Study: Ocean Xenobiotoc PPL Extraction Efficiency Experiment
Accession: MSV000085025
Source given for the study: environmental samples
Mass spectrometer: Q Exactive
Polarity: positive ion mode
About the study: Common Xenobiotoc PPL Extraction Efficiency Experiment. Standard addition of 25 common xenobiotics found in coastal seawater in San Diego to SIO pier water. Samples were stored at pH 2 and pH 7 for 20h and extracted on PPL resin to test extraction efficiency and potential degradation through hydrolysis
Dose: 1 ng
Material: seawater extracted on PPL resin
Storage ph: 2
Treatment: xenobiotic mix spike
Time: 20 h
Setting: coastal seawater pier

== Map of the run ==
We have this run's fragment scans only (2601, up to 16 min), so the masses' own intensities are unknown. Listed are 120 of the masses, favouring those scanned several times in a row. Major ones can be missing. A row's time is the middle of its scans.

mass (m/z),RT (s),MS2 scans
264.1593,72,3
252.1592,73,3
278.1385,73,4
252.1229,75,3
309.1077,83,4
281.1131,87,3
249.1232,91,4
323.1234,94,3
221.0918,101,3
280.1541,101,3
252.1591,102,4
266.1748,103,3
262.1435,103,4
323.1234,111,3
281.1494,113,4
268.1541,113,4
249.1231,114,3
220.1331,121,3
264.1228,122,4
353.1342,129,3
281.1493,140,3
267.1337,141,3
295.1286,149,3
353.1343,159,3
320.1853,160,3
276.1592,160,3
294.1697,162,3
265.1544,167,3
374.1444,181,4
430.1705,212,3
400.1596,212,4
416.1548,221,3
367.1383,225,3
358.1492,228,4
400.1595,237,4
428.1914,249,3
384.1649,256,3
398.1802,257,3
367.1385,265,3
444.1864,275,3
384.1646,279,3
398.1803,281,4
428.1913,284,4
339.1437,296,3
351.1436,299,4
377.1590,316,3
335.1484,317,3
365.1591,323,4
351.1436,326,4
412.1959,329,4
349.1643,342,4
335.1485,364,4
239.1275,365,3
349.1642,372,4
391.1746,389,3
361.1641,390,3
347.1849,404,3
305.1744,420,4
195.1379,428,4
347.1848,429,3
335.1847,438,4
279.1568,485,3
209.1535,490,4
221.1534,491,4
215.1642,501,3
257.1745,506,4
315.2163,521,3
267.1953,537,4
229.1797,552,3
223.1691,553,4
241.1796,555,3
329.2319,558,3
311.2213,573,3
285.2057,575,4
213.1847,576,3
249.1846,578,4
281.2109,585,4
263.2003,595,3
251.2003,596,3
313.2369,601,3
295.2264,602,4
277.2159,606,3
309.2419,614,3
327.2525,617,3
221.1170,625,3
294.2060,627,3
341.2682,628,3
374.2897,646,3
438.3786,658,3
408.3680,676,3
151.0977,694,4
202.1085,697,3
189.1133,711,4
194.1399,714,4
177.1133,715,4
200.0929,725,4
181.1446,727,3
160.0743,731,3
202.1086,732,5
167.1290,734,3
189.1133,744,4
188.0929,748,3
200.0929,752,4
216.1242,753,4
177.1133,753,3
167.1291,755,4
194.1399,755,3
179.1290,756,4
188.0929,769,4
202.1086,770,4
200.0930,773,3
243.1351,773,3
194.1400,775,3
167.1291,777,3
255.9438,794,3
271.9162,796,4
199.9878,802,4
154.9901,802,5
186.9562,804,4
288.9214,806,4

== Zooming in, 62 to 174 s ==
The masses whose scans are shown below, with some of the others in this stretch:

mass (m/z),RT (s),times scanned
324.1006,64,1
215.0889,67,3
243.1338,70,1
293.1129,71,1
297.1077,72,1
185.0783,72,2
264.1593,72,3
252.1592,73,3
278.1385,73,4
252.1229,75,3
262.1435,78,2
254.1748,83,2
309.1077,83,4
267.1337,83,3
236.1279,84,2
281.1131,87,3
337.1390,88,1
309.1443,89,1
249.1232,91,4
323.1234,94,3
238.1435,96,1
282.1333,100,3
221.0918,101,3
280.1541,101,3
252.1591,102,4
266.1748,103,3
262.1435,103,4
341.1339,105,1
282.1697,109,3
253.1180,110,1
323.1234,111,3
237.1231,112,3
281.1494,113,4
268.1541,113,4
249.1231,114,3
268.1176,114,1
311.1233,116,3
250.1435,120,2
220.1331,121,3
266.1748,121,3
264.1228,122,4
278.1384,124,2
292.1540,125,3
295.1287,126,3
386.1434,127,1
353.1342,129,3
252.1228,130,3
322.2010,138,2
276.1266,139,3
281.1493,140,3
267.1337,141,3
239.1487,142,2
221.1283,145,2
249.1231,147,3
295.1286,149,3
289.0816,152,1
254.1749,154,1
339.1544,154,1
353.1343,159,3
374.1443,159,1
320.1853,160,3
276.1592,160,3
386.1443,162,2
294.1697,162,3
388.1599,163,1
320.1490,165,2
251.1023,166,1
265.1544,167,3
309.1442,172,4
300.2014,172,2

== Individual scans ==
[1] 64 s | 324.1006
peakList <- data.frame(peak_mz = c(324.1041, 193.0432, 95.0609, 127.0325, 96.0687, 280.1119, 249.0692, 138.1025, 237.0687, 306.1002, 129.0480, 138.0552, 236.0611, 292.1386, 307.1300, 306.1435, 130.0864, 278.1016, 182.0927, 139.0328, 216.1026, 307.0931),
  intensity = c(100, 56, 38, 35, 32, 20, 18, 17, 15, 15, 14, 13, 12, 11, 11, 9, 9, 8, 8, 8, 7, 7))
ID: Best ion formula, uncertain: C14H18N3O4S+. A better scan would help confirm this. Estimated probability 0.90.
Peak assignments:
324.1041 C14H18N3O4S+ (precursor)
280.1119 C13H18N3O2S+
249.0692 C12H13N2O2S+
236.0611 C11H12N2O2S+•
216.1026 C13H14NO2+
193.0432 C9H9N2OS+
182.0927 C8H12N3O2+
139.0328 C6H7N2S+
138.1025 C7H12N3+
138.0552 C7H8NO2+
130.0864 C6H12NO2+
129.0480 C5H9N2S+
127.0325 C5H7N2S+
95.0609 C5H7N2+

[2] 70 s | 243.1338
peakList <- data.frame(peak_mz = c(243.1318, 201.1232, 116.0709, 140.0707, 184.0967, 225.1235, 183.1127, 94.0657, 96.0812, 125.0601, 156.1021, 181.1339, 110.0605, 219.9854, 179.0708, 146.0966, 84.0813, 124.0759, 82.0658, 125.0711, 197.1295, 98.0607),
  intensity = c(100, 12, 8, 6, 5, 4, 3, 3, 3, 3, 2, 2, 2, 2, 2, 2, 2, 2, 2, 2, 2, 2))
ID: Neutral losses: H2O to 225.1235, C2H2O to 201.1232, CH2O2 to 197.1295, C2H4O2 to 183.1127. By mass alone: 156.1021 C8H14NO2+, 140.0707 C7H10NO2+, 125.0711 C6H9N2O+, 125.0601 C7H9O2+, 124.0759 C7H10NO+, 116.0709 C5H10NO2+, 110.0605 C6H8NO+, 98.0607 C5H8NO+, 96.0812 C6H10N+, 94.0657 C6H8N+, 84.0813 C5H10N+. Commonly read as 84.0813 (lysine or pipecolate immonium), though other structures fit.

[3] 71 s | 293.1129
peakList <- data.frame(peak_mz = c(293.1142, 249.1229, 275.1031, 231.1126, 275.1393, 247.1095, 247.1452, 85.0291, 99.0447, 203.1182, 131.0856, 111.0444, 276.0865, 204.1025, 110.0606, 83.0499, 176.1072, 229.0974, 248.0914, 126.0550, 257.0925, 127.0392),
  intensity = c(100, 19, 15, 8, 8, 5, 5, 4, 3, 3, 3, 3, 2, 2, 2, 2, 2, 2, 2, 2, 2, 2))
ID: Composition C14H17N2O5+; not identified further. Estimated probability 0.99.
Peak assignments:
293.1142 C14H17N2O5+ (precursor)
276.0865 C14H14NO5+
275.1031 C14H15N2O4+
257.0925 C14H13N2O3+
248.0914 C13H14NO4+
231.1126 C13H15N2O2+
229.0974 C13H13N2O2+
204.1025 C12H14NO2+
203.1182 C12H15N2O+
176.1072 C11H14NO+
131.0856 C10H11+
127.0392 C6H7O3+
126.0550 C6H8NO2+
111.0444 C6H7O2+
110.0606 C6H8NO+
99.0447 C5H7O2+
85.0291 C4H5O2+
83.0499 C5H7O+

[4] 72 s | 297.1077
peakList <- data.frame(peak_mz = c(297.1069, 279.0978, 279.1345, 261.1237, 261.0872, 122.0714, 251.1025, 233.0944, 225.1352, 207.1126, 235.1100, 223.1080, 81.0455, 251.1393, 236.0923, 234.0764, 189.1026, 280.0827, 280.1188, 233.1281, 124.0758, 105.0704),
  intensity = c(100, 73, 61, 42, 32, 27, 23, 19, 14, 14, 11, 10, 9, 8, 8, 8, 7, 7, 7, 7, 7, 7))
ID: Composition C13H17N2O6+; not identified further.

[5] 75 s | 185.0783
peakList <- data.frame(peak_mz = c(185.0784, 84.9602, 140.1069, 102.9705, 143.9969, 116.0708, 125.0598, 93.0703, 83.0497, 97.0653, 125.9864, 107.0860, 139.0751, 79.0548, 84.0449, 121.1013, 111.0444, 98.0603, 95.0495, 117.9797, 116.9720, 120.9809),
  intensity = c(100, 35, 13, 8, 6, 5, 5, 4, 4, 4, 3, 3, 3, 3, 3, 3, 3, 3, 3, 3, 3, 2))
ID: Best ion formula, uncertain: C7H14NaO4+. This spectrum alone may not be enough to confirm it.

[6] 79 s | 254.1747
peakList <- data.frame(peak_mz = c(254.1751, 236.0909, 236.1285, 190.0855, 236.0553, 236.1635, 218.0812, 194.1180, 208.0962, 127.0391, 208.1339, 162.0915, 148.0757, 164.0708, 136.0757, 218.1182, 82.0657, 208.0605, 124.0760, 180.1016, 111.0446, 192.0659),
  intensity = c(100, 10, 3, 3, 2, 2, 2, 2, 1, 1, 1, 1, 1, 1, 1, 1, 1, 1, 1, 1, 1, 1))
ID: Best ion formula, uncertain: C14H24NO3+. This spectrum alone may not be enough to confirm it.

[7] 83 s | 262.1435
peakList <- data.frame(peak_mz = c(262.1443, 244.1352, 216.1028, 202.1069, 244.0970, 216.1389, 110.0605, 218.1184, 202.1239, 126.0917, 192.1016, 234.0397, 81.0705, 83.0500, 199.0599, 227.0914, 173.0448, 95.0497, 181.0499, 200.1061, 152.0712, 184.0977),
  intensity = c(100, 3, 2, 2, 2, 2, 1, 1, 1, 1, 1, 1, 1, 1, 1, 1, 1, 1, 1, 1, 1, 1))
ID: Likely formula C15H19NO3 ([M+H]+, ion C15H20NO3+). Estimated probability 0.76.
Peak assignments:
262.1443 C15H20NO3+ (precursor)
218.1184 C13H16NO2+
216.1389 C14H18NO+
216.1028 C13H14NO2+
202.1239 C13H16NO+
192.1016 C11H14NO2+
184.0977 C9H14NO3+
152.0712 C8H10NO2+
126.0917 C7H12NO+
110.0605 C6H8NO+
95.0497 C6H7O+
83.0500 C5H7O+
81.0705 C6H9+

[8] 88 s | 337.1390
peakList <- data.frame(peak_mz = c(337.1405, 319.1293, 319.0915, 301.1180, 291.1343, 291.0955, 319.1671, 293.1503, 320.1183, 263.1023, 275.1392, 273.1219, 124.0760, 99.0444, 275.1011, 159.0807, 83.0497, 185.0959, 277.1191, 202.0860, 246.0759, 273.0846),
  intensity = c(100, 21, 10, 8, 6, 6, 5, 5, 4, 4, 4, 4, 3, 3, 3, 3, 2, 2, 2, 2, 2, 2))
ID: Likely formula C16H20N2O6 ([M+H]+, ion C16H21N2O6+). Estimated probability 0.72.
Peak assignments:
337.1405 C16H21N2O6+ (precursor)
319.1293 C16H19N2O5+
293.1503 C15H21N2O4+
291.1343 C15H19N2O4+
277.1191 C14H17N2O4+
275.1392 C15H19N2O3+
273.1219 C12H19NO6+•
246.0759 C13H12NO4+
202.0860 C12H12NO2+
185.0959 C13H13O+
159.0807 C11H11O+
124.0760 C7H10NO+
99.0444 C5H7O2+
83.0497 C5H7O+

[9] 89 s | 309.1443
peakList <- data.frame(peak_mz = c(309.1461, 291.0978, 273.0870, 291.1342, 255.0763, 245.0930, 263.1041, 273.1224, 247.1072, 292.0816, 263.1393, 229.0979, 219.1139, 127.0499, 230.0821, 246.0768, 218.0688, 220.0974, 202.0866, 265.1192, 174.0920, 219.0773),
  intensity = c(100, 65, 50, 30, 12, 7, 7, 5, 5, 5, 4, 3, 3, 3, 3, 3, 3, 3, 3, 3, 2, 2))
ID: Best ion formula, uncertain: C15H21N2O5+. Possibly formed in the source.

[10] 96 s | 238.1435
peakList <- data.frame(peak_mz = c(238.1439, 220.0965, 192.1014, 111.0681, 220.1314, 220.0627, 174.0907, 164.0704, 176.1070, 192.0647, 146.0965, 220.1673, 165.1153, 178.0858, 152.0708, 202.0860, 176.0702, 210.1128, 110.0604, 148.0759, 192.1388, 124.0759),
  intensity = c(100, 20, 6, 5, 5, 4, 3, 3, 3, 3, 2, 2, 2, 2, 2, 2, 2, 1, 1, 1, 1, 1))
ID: Composition C13H20NO3+; not identified further.

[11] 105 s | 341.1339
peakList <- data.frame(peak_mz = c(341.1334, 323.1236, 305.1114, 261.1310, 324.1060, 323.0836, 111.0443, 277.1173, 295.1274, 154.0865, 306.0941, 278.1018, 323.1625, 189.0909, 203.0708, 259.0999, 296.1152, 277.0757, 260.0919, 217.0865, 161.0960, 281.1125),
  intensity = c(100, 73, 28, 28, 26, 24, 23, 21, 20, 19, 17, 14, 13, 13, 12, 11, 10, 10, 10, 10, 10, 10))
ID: Composition C15H21N2O7+; not identified further. A better scan would help confirm this. Estimated probability 0.98.
Peak assignments:
341.1334 C15H21N2O7+ (precursor)
323.1236 C15H19N2O6+
260.0919 C14H14NO4+
217.0865 C13H13O3+
203.0708 C12H11O3+
189.0909 C12H13O2+
161.0960 C11H13O+
154.0865 C8H12NO2+
111.0443 C6H7O2+

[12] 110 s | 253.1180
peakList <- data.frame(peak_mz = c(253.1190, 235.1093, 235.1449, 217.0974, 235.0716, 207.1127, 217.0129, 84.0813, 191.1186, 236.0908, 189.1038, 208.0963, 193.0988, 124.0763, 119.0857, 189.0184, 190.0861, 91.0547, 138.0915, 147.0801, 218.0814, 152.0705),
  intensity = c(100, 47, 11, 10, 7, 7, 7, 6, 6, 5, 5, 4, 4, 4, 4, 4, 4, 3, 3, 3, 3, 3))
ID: Likely formula C12H16N2O4 ([M+H]+, ion C12H17N2O4+).

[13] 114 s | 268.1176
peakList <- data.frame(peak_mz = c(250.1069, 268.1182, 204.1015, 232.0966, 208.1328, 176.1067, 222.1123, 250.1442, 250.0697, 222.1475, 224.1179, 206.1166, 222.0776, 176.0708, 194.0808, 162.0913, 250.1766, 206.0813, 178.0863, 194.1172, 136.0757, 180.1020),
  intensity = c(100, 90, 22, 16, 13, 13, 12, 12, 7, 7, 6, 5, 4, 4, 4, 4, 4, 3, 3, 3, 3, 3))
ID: Likely formula C13H17NO5 ([M+H]+, ion C13H18NO5+).

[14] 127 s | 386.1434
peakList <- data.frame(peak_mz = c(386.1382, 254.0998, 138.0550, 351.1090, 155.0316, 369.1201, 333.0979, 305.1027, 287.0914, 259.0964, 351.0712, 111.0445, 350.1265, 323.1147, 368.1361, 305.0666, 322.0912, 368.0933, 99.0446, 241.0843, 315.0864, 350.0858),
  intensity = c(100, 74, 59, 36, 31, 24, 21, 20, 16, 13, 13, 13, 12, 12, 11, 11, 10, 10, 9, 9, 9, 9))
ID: Ranked ion formulas (unconfirmed): C17H24NO9+, score 0.58. If C17H24NO9+: assigned product ions: 351.1090 C17H19O8+, 333.0979 C17H17O7+, 315.0864 C17H15O6+, 305.1027 C16H17O6+, 305.0666 C15H13O7+, 287.0914 C16H15O5+, 259.0964 C15H15O4+, 138.0550 C7H8NO2+, 111.0445 C6H7O2+, 99.0446 C5H7O2+.

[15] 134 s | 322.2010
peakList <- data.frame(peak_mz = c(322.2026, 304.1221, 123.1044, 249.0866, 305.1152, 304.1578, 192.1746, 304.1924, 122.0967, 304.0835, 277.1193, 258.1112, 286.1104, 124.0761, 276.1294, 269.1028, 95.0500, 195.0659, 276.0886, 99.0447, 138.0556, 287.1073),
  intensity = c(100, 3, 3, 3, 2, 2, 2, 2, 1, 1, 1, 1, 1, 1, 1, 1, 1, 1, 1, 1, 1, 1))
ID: Best ion formula, uncertain: C18H28NO4+.

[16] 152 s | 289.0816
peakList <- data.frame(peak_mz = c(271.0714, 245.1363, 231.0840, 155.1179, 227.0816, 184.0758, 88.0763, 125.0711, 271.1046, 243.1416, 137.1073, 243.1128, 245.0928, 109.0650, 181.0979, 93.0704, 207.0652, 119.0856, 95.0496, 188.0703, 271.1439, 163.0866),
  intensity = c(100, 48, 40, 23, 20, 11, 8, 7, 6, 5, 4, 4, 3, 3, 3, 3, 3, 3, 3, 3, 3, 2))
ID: Neutral losses: H2O to 271.0714. By mass alone: 125.0711 C6H9N2O+, 88.0763 C4H10NO+.

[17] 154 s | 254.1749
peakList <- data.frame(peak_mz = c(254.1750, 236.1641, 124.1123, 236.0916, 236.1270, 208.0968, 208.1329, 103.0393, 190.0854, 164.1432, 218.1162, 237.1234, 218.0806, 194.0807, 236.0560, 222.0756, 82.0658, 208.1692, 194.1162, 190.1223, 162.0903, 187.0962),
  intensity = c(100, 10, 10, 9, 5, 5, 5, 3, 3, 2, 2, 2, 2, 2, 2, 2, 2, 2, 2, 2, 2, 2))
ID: Composition C14H24NO3+; not identified further. Estimated probability 0.99.
Peak assignments:
254.1750 C14H24NO3+ (precursor)
236.1641 C14H22NO2+
208.1692 C13H22NO+
208.1329 C12H18NO2+
190.1223 C12H16NO+
164.1432 C11H18N+
124.1123 C8H14N+
103.0393 C4H7O3+
82.0658 C5H8N+

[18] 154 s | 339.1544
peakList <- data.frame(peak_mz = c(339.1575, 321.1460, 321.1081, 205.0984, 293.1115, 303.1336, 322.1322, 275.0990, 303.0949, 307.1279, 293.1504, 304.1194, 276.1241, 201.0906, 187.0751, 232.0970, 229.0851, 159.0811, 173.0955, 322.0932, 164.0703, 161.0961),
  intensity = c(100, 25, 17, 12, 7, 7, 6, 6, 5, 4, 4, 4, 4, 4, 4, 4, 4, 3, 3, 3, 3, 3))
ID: Composition C16H23N2O6+; not identified further. Estimated probability 0.94.
Peak assignments:
339.1575 C16H23N2O6+ (precursor)
321.1460 C16H21N2O5+
304.1194 C16H18NO5+
293.1504 C15H21N2O4+
276.1241 C15H18NO4+
232.0970 C13H14NO3+
205.0984 C11H13N2O2+
201.0906 C13H13O2+
187.0751 C12H11O2+
164.0703 C9H10NO2+
161.0961 C11H13O+
159.0811 C11H11O+

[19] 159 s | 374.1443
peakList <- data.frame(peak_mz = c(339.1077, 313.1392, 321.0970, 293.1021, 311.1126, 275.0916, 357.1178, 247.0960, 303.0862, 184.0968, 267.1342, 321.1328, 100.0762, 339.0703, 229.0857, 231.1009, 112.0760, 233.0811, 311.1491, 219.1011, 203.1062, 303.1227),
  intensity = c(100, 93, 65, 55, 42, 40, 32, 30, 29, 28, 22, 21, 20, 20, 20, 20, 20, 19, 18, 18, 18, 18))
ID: Composition C16H24NO9+; not identified further. Estimated probability 0.99.
Peak assignments:
339.1077 C16H19O8+
321.0970 C16H17O7+
311.1126 C15H19O7+
303.0862 C16H15O6+
293.1021 C15H17O6+
275.0916 C15H15O5+
233.0811 C13H13O4+
229.0857 C14H13O3+
203.1062 C13H15O2+
184.0968 C9H14NO3+

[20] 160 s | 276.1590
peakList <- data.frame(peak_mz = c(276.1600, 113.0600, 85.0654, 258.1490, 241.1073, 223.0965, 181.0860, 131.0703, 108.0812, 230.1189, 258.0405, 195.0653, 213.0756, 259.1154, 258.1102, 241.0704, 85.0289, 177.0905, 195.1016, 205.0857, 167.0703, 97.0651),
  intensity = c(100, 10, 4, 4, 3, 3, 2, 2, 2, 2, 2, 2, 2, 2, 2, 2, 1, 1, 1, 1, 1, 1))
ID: Composition C16H22NO3+; not identified further. Estimated probability 1.00.
Peak assignments:
276.1600 C16H22NO3+ (precursor)
258.1490 C16H20NO2+
230.1189 C14H16NO2+
205.0857 C12H13O3+
195.1016 C11H15O3+
181.0860 C10H13O3+
177.0905 C11H13O2+
167.0703 C9H11O3+
131.0703 C6H11O3+
113.0600 C6H9O2+
108.0812 C7H10N+
97.0651 C6H9O+
85.0654 C5H9O+
85.0289 C4H5O2+

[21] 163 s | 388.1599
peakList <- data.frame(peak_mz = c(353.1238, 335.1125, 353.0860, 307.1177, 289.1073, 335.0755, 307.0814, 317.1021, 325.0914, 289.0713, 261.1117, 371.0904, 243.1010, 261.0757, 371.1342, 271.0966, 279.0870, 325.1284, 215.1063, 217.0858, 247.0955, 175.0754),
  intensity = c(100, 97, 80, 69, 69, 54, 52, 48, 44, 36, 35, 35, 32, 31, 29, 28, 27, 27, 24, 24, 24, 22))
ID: Likely formula C17H22O9 ([M+NH4]+, ion C17H26NO9+). Estimated probability 0.99.
Peak assignments:
371.1342 C17H23O9+
353.1238 C17H21O8+
335.1125 C17H19O7+
325.1284 C16H21O7+
317.1021 C17H17O6+
307.1177 C16H19O6+
307.0814 C15H15O7+
289.1073 C16H17O5+
289.0713 C15H13O6+
279.0870 C14H15O6+
271.0966 C16H15O4+
261.0757 C14H13O5+
215.1063 C14H15O2+
175.0754 C11H11O2+

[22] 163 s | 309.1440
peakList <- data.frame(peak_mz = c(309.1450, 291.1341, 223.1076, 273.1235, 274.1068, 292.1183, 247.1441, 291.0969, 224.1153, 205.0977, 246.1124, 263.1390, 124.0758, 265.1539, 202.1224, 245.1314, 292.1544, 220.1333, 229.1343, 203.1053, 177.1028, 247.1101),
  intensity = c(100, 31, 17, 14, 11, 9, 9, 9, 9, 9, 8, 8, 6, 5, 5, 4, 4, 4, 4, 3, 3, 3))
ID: Composition C15H21N2O5+; not identified further. Estimated probability 0.99.
Peak assignments:
309.1450 C15H21N2O5+ (precursor)
292.1183 C15H18NO5+
291.1341 C15H19N2O4+
273.1235 C15H17N2O3+
263.1390 C14H19N2O3+
247.1441 C14H19N2O2+
246.1124 C14H16NO3+
229.1343 C14H17N2O+
224.1153 C11H16N2O3+•
223.1076 C11H15N2O3+
220.1333 C13H18NO2+
205.0977 C11H13N2O2+
202.1224 C13H16NO+
177.1028 C10H13N2O+
124.0758 C7H10NO+

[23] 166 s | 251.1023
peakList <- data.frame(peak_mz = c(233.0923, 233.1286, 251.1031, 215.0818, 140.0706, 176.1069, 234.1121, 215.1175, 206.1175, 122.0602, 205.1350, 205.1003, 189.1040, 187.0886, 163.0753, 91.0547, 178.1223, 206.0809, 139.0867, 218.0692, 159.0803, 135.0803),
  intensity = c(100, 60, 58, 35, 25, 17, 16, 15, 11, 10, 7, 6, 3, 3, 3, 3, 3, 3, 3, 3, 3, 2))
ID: Composition C12H15N2O4+; not identified further. Estimated probability 0.99.
Peak assignments:
251.1031 C12H15N2O4+ (precursor)
233.0923 C12H13N2O3+
215.0818 C12H11N2O2+
176.1069 C11H14NO+
140.0706 C7H10NO2+
122.0602 C7H8NO+

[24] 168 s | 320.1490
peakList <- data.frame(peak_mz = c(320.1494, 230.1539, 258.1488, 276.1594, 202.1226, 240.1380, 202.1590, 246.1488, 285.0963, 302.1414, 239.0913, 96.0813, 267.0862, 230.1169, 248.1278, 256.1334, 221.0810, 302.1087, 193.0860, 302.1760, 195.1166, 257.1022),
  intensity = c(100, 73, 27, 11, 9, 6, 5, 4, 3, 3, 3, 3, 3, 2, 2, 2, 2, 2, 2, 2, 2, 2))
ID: Likely formula C17H21NO5 ([M+H]+, ion C17H22NO5+). Estimated probability 0.89.
Peak assignments:
320.1494 C17H22NO5+ (precursor)
276.1594 C16H22NO3+
258.1488 C16H20NO2+
246.1488 C15H20NO2+
240.1380 C16H18NO+
239.0913 C12H15O5+
230.1539 C15H20NO+
202.1590 C14H20N+
202.1226 C13H16NO+
96.0813 C6H10N+

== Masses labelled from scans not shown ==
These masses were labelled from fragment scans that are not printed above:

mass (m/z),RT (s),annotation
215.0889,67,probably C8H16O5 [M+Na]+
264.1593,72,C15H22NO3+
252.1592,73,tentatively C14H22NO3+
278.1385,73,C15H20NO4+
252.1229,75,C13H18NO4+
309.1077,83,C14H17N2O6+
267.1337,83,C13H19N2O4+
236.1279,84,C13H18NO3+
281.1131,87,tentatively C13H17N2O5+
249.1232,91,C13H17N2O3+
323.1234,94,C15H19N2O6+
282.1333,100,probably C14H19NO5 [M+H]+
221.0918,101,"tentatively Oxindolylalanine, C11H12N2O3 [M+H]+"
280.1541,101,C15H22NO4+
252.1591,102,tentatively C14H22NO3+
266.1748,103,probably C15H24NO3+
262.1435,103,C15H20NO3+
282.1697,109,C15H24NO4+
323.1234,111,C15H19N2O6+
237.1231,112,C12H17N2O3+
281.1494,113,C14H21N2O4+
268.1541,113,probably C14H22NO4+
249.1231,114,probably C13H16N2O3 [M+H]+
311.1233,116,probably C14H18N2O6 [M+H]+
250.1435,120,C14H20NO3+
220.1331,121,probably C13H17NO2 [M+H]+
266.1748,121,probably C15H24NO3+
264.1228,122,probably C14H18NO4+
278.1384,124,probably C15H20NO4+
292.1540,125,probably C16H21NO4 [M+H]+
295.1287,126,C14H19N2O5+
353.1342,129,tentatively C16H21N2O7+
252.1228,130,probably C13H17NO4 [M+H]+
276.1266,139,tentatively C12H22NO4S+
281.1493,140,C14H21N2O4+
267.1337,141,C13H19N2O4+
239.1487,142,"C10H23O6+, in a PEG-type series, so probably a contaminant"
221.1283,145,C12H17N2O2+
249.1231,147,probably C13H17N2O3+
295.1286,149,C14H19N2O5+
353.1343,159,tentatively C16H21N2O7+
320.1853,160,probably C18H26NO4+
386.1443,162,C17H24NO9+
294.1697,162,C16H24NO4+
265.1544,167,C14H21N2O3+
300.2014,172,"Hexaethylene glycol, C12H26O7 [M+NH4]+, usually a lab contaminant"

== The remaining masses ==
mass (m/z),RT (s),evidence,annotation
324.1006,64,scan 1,tentatively C14H18N3O4S+
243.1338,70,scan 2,no label
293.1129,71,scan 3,C14H17N2O5+
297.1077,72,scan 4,probably C13H17N2O6+
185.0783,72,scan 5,tentatively C7H14NaO4+
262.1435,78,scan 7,probably C15H19NO3 [M+H]+
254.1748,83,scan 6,tentatively C14H24NO3+
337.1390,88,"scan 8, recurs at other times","probably C16H20N2O6 [M+H]+ (perhaps background, or a peak's tail)"
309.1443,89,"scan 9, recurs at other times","tentatively C15H21N2O5+ (perhaps background, or a peak's tail)"
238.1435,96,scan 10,probably C13H20NO3+
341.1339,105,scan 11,probably C15H21N2O7+
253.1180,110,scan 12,probably C12H16N2O4 [M+H]+
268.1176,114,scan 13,probably C13H17NO5 [M+H]+
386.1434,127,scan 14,no label
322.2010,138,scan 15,tentatively C18H28NO4+
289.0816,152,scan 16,no label
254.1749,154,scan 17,C14H24NO3+
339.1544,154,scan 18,C16H23N2O6+
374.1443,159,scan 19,C16H24NO9+
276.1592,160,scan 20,C16H22NO3+
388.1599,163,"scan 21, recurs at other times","probably C17H22O9 [M+NH4]+ (perhaps background, or a peak's tail)"
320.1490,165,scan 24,probably C17H21NO5 [M+H]+
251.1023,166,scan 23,C12H15N2O4+
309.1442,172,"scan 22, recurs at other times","C15H21N2O5+ (perhaps background, or a peak's tail)"